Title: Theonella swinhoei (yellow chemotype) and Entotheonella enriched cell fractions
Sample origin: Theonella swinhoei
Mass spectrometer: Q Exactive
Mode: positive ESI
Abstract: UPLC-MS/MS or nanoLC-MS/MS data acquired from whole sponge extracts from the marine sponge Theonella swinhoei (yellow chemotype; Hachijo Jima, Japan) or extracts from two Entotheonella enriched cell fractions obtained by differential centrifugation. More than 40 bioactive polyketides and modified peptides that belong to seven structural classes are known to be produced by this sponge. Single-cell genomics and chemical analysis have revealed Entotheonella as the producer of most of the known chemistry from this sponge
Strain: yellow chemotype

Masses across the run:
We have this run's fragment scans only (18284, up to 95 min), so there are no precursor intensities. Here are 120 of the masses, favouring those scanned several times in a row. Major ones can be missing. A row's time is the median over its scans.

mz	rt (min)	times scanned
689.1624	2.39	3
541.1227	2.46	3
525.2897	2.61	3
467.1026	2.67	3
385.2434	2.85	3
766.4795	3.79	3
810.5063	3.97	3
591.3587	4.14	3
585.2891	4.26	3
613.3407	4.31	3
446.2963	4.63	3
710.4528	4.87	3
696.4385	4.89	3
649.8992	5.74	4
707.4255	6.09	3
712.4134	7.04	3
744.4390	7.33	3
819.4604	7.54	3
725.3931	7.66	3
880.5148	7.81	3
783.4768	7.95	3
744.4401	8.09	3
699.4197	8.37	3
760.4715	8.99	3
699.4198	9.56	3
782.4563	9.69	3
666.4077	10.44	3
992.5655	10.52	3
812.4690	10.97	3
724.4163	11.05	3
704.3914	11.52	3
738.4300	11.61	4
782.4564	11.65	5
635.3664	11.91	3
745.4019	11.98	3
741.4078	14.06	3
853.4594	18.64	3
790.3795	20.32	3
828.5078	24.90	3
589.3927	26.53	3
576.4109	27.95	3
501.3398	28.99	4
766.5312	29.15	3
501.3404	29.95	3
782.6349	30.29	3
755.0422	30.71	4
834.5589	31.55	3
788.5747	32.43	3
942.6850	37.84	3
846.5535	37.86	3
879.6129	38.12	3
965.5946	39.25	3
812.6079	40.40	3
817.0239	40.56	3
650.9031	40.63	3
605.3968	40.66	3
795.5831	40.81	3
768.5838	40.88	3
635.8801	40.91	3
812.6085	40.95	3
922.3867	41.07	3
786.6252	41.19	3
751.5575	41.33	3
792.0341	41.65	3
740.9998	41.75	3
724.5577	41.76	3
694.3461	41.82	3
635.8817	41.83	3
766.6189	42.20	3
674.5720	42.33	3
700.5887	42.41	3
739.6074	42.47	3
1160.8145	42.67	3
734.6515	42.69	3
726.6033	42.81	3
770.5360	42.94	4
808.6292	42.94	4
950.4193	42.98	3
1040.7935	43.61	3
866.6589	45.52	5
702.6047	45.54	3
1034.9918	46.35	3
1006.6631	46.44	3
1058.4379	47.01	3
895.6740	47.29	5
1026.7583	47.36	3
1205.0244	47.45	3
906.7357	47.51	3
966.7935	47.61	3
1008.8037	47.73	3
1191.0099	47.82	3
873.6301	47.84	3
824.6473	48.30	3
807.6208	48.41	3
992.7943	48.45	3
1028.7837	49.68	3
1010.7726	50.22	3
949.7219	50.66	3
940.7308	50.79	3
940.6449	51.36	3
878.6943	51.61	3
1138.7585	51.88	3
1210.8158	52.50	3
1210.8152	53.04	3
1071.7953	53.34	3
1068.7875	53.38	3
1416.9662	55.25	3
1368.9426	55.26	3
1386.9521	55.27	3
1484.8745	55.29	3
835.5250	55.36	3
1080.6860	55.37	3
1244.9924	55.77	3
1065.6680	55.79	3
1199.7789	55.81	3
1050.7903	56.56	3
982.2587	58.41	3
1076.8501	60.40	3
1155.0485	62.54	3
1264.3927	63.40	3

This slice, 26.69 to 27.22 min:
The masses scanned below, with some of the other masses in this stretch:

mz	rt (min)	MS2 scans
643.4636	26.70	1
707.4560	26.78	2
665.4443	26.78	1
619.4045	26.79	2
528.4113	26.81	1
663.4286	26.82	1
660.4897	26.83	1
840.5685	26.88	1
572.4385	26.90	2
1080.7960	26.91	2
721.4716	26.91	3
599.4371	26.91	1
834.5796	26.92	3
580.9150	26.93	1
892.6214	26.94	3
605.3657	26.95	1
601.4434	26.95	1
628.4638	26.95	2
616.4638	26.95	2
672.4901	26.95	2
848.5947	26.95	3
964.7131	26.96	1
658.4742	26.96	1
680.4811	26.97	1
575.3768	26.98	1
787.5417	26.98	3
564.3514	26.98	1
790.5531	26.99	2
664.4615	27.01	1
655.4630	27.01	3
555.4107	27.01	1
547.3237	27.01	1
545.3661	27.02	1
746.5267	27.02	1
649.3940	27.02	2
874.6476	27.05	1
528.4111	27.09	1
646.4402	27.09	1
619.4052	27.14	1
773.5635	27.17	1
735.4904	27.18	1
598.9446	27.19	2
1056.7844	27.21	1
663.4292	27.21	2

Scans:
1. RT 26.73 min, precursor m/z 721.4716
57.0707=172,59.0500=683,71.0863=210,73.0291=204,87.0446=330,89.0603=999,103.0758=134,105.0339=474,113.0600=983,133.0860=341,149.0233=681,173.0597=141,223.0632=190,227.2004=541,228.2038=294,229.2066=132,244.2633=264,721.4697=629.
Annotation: Tentatively CCCCCCCCCCCC(=O)OCCOCCOCCOCCOCCOCCOCCOCCOCCOCCOCCOC or a related isomer (C35H70O13, [M+Na]+). Another ion of the same compound would help confirm this. Confidence 0.57.
Assigned peaks: 57.0707 C4H9+; 59.0500 C3H7O+; 71.0863 C5H11+; 73.0291 C3H5O2+; 87.0446 C4H7O2+; 89.0603 C4H9O2+; 103.0758 C5H11O2+; 105.0339 C7H5O+; 113.0600 C6H9O2+; 223.0632 C11H11O5+; 227.2004 C14H27O2+; 721.4697 precursor

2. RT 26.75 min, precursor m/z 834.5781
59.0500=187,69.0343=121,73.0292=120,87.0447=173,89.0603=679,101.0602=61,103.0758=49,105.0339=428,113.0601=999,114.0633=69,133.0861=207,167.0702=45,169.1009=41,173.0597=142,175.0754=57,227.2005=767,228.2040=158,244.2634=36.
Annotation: Ion formula probably C40H84NO16+. Confidence 0.51.
Assigned peaks: 59.0500 C3H7O+; 69.0343 C4H5O+; 73.0292 C3H5O2+; 87.0447 C4H7O2+; 89.0603 C4H9O2+; 101.0602 C5H9O2+; 103.0758 C5H11O2+; 105.0339 C7H5O+; 113.0601 C6H9O2+; 167.0702 C9H11O3+; 169.1009 C13H13+; 175.0754 C11H11O2+; 227.2005 C14H27O2+
Chance of each structure for C40H80O16 [M+NH4]+: CCCCCCCCCCCC(=O)OCCOCCOCCOCCOCCOCCOCCOCCOCCOCCOCCOCCOCCOCCO (0.13); other (0.87)

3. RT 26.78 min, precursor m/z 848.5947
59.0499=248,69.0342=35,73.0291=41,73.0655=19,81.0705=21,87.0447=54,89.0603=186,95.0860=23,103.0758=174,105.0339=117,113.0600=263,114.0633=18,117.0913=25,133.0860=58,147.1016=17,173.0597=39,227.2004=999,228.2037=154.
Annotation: Likely CCCCCCCCCCCC(=O)OCCOCCOCCOCCOCCOCCOCCOCCOCCOCCOCCOCCOCCOCCOC or a close isomer (C41H82O16, [M+NH4]+). Confidence 0.74.
Assigned peaks: 59.0499 C3H7O+; 73.0291 C3H5O2+; 87.0447 C4H7O2+; 89.0603 C4H9O2+; 103.0758 C5H11O2+; 105.0339 C7H5O+; 113.0600 C6H9O2+; 227.2004 C14H27O2+

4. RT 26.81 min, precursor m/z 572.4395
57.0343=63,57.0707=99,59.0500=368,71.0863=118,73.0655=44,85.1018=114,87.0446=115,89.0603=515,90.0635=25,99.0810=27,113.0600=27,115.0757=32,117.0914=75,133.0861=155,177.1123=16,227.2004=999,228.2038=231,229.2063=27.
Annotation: Likely formula C28H58O10 ([M+NH4]+, ion C28H62NO10+). A better scan would help confirm this. Confidence 0.72.
Assigned peaks: 57.0343 C3H5O+; 57.0707 C4H9+; 59.0500 C3H7O+; 71.0863 C5H11+; 73.0655 C4H9O+; 85.1018 C6H13+; 87.0446 C4H7O2+; 89.0603 C4H9O2+; 117.0914 C6H13O2+; 227.2004 C14H27O2+
Chance of each structure for C28H58O10 [M+NH4]+: CCCCCCCCCCOCCOCCOCCOCCOCCOCCOCCOCCOCCO (0.38); CC(C)CCCCCCCOCCOCCOCCOCCOCCOCCOCCOCCOCCO (0.03); other (0.59)

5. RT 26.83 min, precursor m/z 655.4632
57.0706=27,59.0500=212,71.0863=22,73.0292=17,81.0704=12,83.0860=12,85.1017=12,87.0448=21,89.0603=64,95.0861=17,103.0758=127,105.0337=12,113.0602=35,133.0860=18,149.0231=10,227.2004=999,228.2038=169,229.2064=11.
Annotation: Tentatively CCCCCCCCCCCC(=O)OCCOCCOCCOCCOCCOCCOCCOCCOCCOCCOC or a related isomer (C33H66O12, [M+H]+). Confidence 0.57.
Assigned peaks: 59.0500 C3H7O+; 89.0603 C4H9O2+; 103.0758 C5H11O2+; 227.2004 C14H27O2+

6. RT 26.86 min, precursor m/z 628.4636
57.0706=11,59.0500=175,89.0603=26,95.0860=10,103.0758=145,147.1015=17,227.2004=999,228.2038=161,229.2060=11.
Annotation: Likely formula C31H62O11 ([M+NH4]+, ion C31H66NO11+). Confidence 0.97.
Assigned peaks: 59.0500 C3H7O+; 103.0758 C5H11O2+; 227.2004 C14H27O2+
Chance of each structure for C31H62O11 [M+NH4]+: CCCCCCCCCCCC(=O)OCCOCCOCCOCCOCCOCCOCCOCCOCCOC (0.59); other (0.41)

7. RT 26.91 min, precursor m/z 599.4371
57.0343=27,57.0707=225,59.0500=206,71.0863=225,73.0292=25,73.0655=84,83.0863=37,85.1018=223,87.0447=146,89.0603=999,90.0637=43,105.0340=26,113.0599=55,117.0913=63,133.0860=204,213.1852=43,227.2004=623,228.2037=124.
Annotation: The ion is C30H63O11+. Another ion of the same compound would help confirm this. Confidence 0.92.
Assigned peaks: 57.0707 C4H9+; 59.0500 C3H7O+; 71.0863 C5H11+; 73.0655 C4H9O+; 85.1018 C6H13+; 87.0447 C4H7O2+; 89.0603 C4H9O2+; 113.0599 C6H9O2+; 117.0913 C6H13O2+; 213.1852 C13H25O2+; 227.2004 C14H27O2+

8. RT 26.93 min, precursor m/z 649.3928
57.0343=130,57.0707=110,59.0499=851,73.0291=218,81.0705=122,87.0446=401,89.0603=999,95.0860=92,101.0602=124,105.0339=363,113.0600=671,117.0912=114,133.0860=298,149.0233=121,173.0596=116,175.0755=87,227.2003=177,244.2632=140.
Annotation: Tentatively CCCCCCCCCCCC(=O)OCCOCCOCCOCCOCCOCCOCCOCCOCCOC or a related isomer (C31H62O11, [M+K]+). Another ion of the same compound would help confirm this. Confidence 0.51.
Assigned peaks: 57.0343 C3H5O+; 57.0707 C4H9+; 59.0499 C3H7O+; 73.0291 C3H5O2+; 81.0705 C6H9+; 87.0446 C4H7O2+; 89.0603 C4H9O2+; 95.0860 C7H11+; 101.0602 C5H9O2+; 105.0339 C7H5O+; 113.0600 C6H9O2+; 117.0912 C6H13O2+; 175.0755 C11H11O2+; 227.2003 C14H27O2+

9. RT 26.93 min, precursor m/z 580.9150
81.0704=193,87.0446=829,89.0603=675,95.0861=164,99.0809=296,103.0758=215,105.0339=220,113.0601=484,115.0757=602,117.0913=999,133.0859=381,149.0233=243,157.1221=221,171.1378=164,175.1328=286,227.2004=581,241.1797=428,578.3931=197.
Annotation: Small ions: 89.0603 C4H9O2+, 87.0446 C4H7O2+. Possible markers: 89.0603 (polyethylene glycol unit).

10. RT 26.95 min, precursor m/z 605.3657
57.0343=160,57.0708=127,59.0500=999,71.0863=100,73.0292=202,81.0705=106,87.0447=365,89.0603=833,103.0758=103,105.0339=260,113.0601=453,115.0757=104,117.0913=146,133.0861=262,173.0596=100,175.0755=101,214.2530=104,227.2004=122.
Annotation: Tentatively CCCCCCCCCCCC(=O)OCCOCCOCCOCCOCCOCCOCCOCCOC or a related isomer (C29H58O10, [M+K]+). Another ion of the same compound would help confirm this. Confidence 0.56.
Assigned peaks: 57.0343 C3H5O+; 57.0708 C4H9+; 59.0500 C3H7O+; 71.0863 C5H11+; 73.0292 C3H5O2+; 81.0705 C6H9+; 87.0447 C4H7O2+; 89.0603 C4H9O2+; 103.0758 C5H11O2+; 105.0339 C7H5O+; 113.0601 C6H9O2+; 115.0757 C6H11O2+; 117.0913 C6H13O2+; 175.0755 C11H11O2+; 227.2004 C14H27O2+

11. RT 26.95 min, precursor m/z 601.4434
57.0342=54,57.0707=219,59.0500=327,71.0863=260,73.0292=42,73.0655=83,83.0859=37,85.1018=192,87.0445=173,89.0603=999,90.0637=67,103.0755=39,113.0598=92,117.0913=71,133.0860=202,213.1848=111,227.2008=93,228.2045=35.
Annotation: Ion formula probably C35H62NaO6+. The call may need more than this one scan. Confidence 0.56.
Assigned peaks: 57.0342 C3H5O+; 57.0707 C4H9+; 59.0500 C3H7O+; 71.0863 C5H11+; 73.0292 C3H5O2+; 73.0655 C4H9O+; 85.1018 C6H13+; 87.0445 C4H7O2+; 113.0598 C6H9O2+; 117.0913 C6H13O2+; 213.1848 C13H25O2+; 227.2008 C14H27O2+

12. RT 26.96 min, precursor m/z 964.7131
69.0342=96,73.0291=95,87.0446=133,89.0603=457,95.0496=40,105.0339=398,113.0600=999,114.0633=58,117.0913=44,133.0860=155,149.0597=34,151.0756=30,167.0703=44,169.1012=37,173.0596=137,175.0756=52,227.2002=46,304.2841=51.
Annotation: Small ions: 89.0603 C4H9O2+, 87.0446 C4H7O2+, 73.0291 C3H5O2+. Possible markers: 89.0603 (polyethylene glycol unit).

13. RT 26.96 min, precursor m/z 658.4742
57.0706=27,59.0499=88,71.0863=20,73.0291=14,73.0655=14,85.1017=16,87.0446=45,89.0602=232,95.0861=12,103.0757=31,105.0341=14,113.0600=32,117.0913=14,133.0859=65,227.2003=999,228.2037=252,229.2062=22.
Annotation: Tentatively CCCCCCCCCCCC(=O)OCCOCCOCCOCCOCCOCCOCCOCCOCCOCCO or a related isomer (C32H64O12, [M+NH4]+). Confidence 0.52. Likely class: Fatty Acyls.
Assigned peaks: 59.0499 C3H7O+; 87.0446 C4H7O2+; 89.0602 C4H9O2+; 227.2003 C14H27O2+
Chance of each structure for C32H64O12 [M+NH4]+: CCCCCCCCCCCC(=O)OCCOCCOCCOCCOCCOCCOCCOCCOCCOCCO (0.40); other (0.60)

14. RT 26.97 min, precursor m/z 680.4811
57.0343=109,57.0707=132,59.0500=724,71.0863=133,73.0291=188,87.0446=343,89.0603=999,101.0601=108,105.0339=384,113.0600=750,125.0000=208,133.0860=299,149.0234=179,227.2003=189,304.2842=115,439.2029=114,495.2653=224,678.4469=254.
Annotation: Small ions: 89.0603 C4H9O2+, 87.0446 C4H7O2+, 73.0291 C3H5O2+, 71.0863 C5H11+, 59.0500 C3H7O+, 57.0707 C4H9+, 57.0343 C3H5O+. Possible markers: 89.0603 (polyethylene glycol unit).

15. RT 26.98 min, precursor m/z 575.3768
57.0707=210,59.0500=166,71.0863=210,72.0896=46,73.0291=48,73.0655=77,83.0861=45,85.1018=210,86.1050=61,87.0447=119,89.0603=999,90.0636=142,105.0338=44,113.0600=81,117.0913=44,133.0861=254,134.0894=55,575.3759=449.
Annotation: Tentative formulas, best first: C30H55O10+, score 0.10. Small ions: 89.0603 C4H9O2+, 87.0447 C4H7O2+, 85.1018 C6H13+, 71.0863 C5H11+, 59.0500 C3H7O+, 57.0707 C4H9+. Possible markers: 89.0603 (polyethylene glycol unit).

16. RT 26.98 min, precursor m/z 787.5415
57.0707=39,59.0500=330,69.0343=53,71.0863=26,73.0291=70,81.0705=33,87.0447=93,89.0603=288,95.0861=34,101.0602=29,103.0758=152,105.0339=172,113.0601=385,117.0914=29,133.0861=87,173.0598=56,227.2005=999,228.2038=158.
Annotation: Tentatively CCCCCCCCCCCC(=O)OCCOCCOCCOCCOCCOCCOCCOCCOCCOCCOCCOCCOCCOC or a related isomer (C39H78O15, [M+H]+). Confidence 0.51.
Assigned peaks: 59.0500 C3H7O+; 69.0343 C4H5O+; 73.0291 C3H5O2+; 87.0447 C4H7O2+; 89.0603 C4H9O2+; 103.0758 C5H11O2+; 105.0339 C7H5O+; 113.0601 C6H9O2+; 227.2005 C14H27O2+

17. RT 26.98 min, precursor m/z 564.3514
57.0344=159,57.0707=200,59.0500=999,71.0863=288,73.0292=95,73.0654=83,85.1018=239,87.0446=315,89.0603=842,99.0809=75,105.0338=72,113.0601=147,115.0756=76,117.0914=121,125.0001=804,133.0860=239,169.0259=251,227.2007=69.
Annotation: Likely formula C24H51O11P ([M+NH4]+, ion C24H55NO11P+). Confidence 0.84.
Assigned peaks: 57.0344 C3H5O+; 57.0707 C4H9+; 59.0500 C3H7O+; 71.0863 C5H11+; 73.0292 C3H5O2+; 73.0654 C4H9O+; 85.1018 C6H13+; 87.0446 C4H7O2+; 89.0603 C4H9O2+; 99.0809 C6H11O+; 105.0338 C7H5O+; 113.0601 C6H9O2+; 115.0756 C6H11O2+; 117.0914 C6H13O2+; 125.0001 C2H6O4P+; 169.0259 C4H10O5P+; 227.2007 C14H27O2+
Chance of each structure for C24H51O11P [M+NH4]+: CCCCCCCCCCOCCOCCOCCOCCOCCOCCOCCOP(=O)(O)O (in silico) (0.17); other (0.83)

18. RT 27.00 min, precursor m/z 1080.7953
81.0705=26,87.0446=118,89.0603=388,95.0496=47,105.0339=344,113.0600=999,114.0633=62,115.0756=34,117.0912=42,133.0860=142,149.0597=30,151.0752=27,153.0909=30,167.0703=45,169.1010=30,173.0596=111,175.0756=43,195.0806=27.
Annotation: Ion formula probably C54H114NO19+. The call may need more than this one scan. Confidence 0.55.
Assigned peaks: 87.0446 C4H7O2+; 89.0603 C4H9O2+; 95.0496 C6H7O+; 105.0339 C7H5O+; 113.0600 C6H9O2+; 117.0912 C6H13O2+; 167.0703 C9H11O3+; 175.0756 C11H11O2+
Chance of each structure for C54H110O19 [M+NH4]+: CCCCCCCCCCCCCCCCCCOCCOCCOCCOCCOCCOCCOCCOCCOCCOCCOCCOCCOCCOCCOCCOCCOCCOCCO (0.24); other (0.76)

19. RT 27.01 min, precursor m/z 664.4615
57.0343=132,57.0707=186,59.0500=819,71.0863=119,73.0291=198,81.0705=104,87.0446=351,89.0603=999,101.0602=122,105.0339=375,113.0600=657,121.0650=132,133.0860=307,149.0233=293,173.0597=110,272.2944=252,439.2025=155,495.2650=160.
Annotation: Ion formula probably C34H66NO11+. The call may need more than this one scan. Confidence 0.55.
Assigned peaks: 57.0343 C3H5O+; 57.0707 C4H9+; 59.0500 C3H7O+; 71.0863 C5H11+; 73.0291 C3H5O2+; 81.0705 C6H9+; 87.0446 C4H7O2+; 89.0603 C4H9O2+; 101.0602 C5H9O2+; 105.0339 C7H5O+; 113.0600 C6H9O2+; 121.0650 C8H9O+; 272.2944 C17H38NO+

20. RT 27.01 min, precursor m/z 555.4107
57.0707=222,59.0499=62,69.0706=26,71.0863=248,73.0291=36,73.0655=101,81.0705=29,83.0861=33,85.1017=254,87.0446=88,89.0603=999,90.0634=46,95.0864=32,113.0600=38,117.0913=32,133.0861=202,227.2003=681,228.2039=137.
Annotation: The ion is C28H59O10+. Confidence 1.00.
Assigned peaks: 57.0707 C4H9+; 59.0499 C3H7O+; 71.0863 C5H11+; 73.0655 C4H9O+; 85.1017 C6H13+; 87.0446 C4H7O2+; 89.0603 C4H9O2+; 227.2003 C14H27O2+

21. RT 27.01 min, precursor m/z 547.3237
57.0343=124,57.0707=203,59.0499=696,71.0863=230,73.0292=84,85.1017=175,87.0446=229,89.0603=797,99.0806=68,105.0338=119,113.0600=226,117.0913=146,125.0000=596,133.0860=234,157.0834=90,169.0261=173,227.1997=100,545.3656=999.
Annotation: Ion formula probably C24H52O11P+. Another ion of the same compound would help confirm this. Confidence 0.79.
Assigned peaks: 57.0343 C3H5O+; 57.0707 C4H9+; 59.0499 C3H7O+; 71.0863 C5H11+; 73.0292 C3H5O2+; 85.1017 C6H13+; 87.0446 C4H7O2+; 89.0603 C4H9O2+; 99.0806 C6H11O+; 105.0338 C7H5O+; 113.0600 C6H9O2+; 117.0913 C6H13O2+; 125.0000 C2H6O4P+; 169.0261 C4H10O5P+; 227.1997 C14H27O2+

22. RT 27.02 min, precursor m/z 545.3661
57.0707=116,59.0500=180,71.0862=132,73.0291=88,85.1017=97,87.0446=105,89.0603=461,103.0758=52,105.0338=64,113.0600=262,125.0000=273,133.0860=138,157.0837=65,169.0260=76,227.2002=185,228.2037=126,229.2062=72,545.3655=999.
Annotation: Tentatively CCCCCCCCCCCC(=O)OCCOCCOCCOCCOCCOCCOCCOC or a related isomer (C27H54O9, [M+Na]+). Another ion of the same compound would help confirm this. Confidence 0.65.
Assigned peaks: 57.0707 C4H9+; 59.0500 C3H7O+; 71.0862 C5H11+; 73.0291 C3H5O2+; 85.1017 C6H13+; 87.0446 C4H7O2+; 89.0603 C4H9O2+; 103.0758 C5H11O2+; 105.0338 C7H5O+; 113.0600 C6H9O2+; 157.0837 C6H14NaO3+; 227.2002 C14H27O2+; 545.3655 precursor

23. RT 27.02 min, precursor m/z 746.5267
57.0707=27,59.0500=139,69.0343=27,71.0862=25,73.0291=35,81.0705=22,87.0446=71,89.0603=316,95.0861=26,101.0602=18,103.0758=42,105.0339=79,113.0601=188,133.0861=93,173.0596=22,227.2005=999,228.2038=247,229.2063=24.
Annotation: Tentatively CCCCCCCCCCCC(=O)OCCOCCOCCOCCOCCOCCOCCOCCOCCOCCOCCOCCO or a related isomer (C36H72O14, [M+NH4]+). Confidence 0.52. Likely class: Fatty Acyls.
Assigned peaks: 59.0500 C3H7O+; 87.0446 C4H7O2+; 89.0603 C4H9O2+; 103.0758 C5H11O2+; 105.0339 C7H5O+; 113.0601 C6H9O2+; 227.2005 C14H27O2+
Chance of each structure for C36H72O14 [M+NH4]+: CCCCCCCCCCCC(=O)OCCOCCOCCOCCOCCOCCOCCOCCOCCOCCOCCOCCO (0.36); other (0.64)

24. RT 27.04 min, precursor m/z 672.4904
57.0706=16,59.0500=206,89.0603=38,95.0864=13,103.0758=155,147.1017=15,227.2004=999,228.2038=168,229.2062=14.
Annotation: Likely CCCCCCCCCCCC(=O)OCCOCCOCCOCCOCCOCCOCCOCCOCCOCCOC or a close isomer (C33H66O12, [M+NH4]+). Confidence 0.71.
Assigned peaks: 59.0500 C3H7O+; 103.0758 C5H11O2+; 227.2004 C14H27O2+

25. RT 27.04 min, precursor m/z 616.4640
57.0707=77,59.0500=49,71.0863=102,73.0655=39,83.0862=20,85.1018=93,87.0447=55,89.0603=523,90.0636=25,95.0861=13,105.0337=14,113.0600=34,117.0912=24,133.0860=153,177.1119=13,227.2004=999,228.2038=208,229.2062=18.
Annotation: Likely CCCCCCCCCCOCCOCCOCCOCCOCCOCCOCCOCCOCCOCCO or a close isomer (C30H62O11, [M+NH4]+). Confidence 0.74. Likely class: Organooxygen compounds.
Assigned peaks: 57.0707 C4H9+; 59.0500 C3H7O+; 71.0863 C5H11+; 85.1018 C6H13+; 87.0447 C4H7O2+; 89.0603 C4H9O2+; 227.2004 C14H27O2+

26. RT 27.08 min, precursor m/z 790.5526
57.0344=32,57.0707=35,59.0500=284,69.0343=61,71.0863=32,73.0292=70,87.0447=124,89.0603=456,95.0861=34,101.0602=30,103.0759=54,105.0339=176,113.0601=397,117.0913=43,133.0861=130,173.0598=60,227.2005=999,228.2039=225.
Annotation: Small ions: 89.0603 C4H9O2+, 87.0447 C4H7O2+, 73.0292 C3H5O2+, 59.0500 C3H7O+. Possible markers: 89.0603 (polyethylene glycol unit).

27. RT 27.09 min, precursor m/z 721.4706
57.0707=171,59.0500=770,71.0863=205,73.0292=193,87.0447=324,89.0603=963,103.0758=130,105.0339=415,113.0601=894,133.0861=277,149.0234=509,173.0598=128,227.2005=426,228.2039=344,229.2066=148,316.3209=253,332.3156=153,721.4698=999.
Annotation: Tentatively CCCCCCCCCCCC(=O)OCCOCCOCCOCCOCCOCCOCCOCCOCCOCCOCCOC or a related isomer (C35H70O13, [M+Na]+). Another ion of the same compound would help confirm this. Confidence 0.55.
Assigned peaks: 57.0707 C4H9+; 59.0500 C3H7O+; 71.0863 C5H11+; 73.0292 C3H5O2+; 87.0447 C4H7O2+; 89.0603 C4H9O2+; 103.0758 C5H11O2+; 105.0339 C7H5O+; 113.0601 C6H9O2+; 227.2005 C14H27O2+; 721.4698 precursor

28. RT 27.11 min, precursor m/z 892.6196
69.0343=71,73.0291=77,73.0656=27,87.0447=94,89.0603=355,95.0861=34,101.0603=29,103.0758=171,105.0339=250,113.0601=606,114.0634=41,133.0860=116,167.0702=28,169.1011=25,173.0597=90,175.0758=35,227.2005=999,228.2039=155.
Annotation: Tentatively CCCCCCCCCCCC(=O)OCCOCCOCCOCCOCCOCCOCCOCCOCCOCCOCCOCCOCCOCCOCCOC or a related isomer (C43H86O17, [M+NH4]+). Confidence 0.58.
Assigned peaks: 69.0343 C4H5O+; 73.0291 C3H5O2+; 87.0447 C4H7O2+; 89.0603 C4H9O2+; 103.0758 C5H11O2+; 105.0339 C7H5O+; 113.0601 C6H9O2+; 227.2005 C14H27O2+

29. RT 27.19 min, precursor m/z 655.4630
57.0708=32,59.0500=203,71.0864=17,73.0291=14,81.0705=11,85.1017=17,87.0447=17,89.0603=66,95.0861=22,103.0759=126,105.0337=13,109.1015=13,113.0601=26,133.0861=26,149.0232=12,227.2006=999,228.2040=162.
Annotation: Tentatively CCCCCCCCCCCC(=O)OCCOCCOCCOCCOCCOCCOCCOCCOCCOCCOC or a related isomer (C33H66O12, [M+H]+). Confidence 0.57.
Assigned peaks: 59.0500 C3H7O+; 89.0603 C4H9O2+; 103.0759 C5H11O2+; 227.2006 C14H27O2+

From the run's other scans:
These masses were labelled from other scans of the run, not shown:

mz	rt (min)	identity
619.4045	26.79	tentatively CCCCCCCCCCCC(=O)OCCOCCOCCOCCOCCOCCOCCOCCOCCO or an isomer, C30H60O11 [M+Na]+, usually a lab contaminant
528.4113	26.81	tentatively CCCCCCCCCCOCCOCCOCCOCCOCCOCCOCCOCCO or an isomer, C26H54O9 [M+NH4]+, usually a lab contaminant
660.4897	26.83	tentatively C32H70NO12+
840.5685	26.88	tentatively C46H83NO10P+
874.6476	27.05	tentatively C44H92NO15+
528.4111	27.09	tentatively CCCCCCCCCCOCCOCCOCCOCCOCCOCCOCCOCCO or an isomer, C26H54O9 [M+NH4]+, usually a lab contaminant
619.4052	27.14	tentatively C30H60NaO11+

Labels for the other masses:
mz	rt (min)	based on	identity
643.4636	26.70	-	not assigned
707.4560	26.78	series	probably a PEG-type polymer or detergent, one of a series with steps of C2H4O
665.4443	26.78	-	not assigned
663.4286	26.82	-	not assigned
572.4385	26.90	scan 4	probably C28H58O10 [M+NH4]+
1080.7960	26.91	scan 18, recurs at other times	tentatively C54H114NO19+ (perhaps background, or a peak's tail)
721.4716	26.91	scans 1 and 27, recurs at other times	tentatively CCCCCCCCCCCC(=O)OCCOCCOCCOCCOCCOCCOCCOCCOCCOCCOCCOC or an isomer, C35H70O13 [M+Na]+, usually a lab contaminant (perhaps background, or a peak's tail)
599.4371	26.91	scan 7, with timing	probably [M+H]+ of the molecule that gives 616.4638 (likely CCCCCCCCCCOCCOCCOCCOCCOCCOCCOCCOCCOCCOCCO or an isomer), usually a lab contaminant
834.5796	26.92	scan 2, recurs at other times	tentatively C40H84NO16+ (perhaps background, or a peak's tail)
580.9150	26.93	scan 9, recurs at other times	not assigned (perhaps background, or a peak's tail)
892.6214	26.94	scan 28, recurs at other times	tentatively CCCCCCCCCCCC(=O)OCCOCCOCCOCCOCCOCCOCCOCCOCCOCCOCCOCCOCCOCCOCCOC or an isomer, C43H86O17 [M+NH4]+, usually a lab contaminant (perhaps background, or a peak's tail)
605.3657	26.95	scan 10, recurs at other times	tentatively CCCCCCCCCCCC(=O)OCCOCCOCCOCCOCCOCCOCCOCCOC or an isomer, C29H58O10 [M+K]+, usually a lab contaminant (perhaps background, or a peak's tail)
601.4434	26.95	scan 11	tentatively C35H62NaO6+
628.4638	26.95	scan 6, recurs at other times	probably C31H62O11 [M+NH4]+ (perhaps background, or a peak's tail)
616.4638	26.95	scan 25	likely CCCCCCCCCCOCCOCCOCCOCCOCCOCCOCCOCCOCCOCCO or an isomer, C30H62O11 [M+NH4]+, usually a lab contaminant
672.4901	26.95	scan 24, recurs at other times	likely CCCCCCCCCCCC(=O)OCCOCCOCCOCCOCCOCCOCCOCCOCCOCCOC or an isomer, C33H66O12 [M+NH4]+, usually a lab contaminant (perhaps background, or a peak's tail)
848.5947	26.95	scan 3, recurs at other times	likely CCCCCCCCCCCC(=O)OCCOCCOCCOCCOCCOCCOCCOCCOCCOCCOCCOCCOCCOCCOC or an isomer, C41H82O16 [M+NH4]+, usually a lab contaminant (perhaps background, or a peak's tail)
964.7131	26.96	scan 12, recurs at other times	not assigned (perhaps background, or a peak's tail)
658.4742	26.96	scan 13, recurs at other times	tentatively CCCCCCCCCCCC(=O)OCCOCCOCCOCCOCCOCCOCCOCCOCCOCCO or an isomer, C32H64O12 [M+NH4]+, usually a lab contaminant (perhaps background, or a peak's tail)
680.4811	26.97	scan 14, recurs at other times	not assigned (perhaps background, or a peak's tail)
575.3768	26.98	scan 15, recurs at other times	not assigned (perhaps background, or a peak's tail)
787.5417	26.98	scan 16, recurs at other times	tentatively CCCCCCCCCCCC(=O)OCCOCCOCCOCCOCCOCCOCCOCCOCCOCCOCCOCCOCCOC or an isomer, C39H78O15 [M+H]+, usually a lab contaminant (perhaps background, or a peak's tail)
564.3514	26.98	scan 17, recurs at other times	probably C24H51O11P [M+NH4]+ (perhaps background, or a peak's tail)
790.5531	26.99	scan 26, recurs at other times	not assigned (perhaps background, or a peak's tail)
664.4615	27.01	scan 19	tentatively C34H66NO11+
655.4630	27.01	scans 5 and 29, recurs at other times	tentatively CCCCCCCCCCCC(=O)OCCOCCOCCOCCOCCOCCOCCOCCOCCOCCOC or an isomer, C33H66O12 [M+H]+, usually a lab contaminant (perhaps background, or a peak's tail)
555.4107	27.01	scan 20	C28H59O10+
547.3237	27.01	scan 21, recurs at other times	tentatively C24H52O11P+ (perhaps background, or a peak's tail)
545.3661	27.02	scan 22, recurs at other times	tentatively CCCCCCCCCCCC(=O)OCCOCCOCCOCCOCCOCCOCCOC or an isomer, C27H54O9 [M+Na]+, usually a lab contaminant (perhaps background, or a peak's tail)
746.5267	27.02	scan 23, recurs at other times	tentatively CCCCCCCCCCCC(=O)OCCOCCOCCOCCOCCOCCOCCOCCOCCOCCOCCOCCO or an isomer, C36H72O14 [M+NH4]+, usually a lab contaminant (perhaps background, or a peak's tail)
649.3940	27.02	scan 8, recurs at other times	tentatively CCCCCCCCCCCC(=O)OCCOCCOCCOCCOCCOCCOCCOCCOCCOC or an isomer, C31H62O11 [M+K]+, usually a lab contaminant (perhaps background, or a peak's tail)
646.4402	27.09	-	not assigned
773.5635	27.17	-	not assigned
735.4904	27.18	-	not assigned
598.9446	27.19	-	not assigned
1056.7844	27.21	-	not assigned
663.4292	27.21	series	probably a PEG-type polymer or detergent, one of a series with steps of C2H4O

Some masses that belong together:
- At 26.95 min, 2 masses probably come from one molecule, likely CCCCCCCCCCOCCOCCOCCOCCOCCOCCOCCOCCOCCOCCO or an isomer (C30H62O11), usually a lab contaminant: 616.4638 [M+NH4]+ and 599.4371 [M+H]+.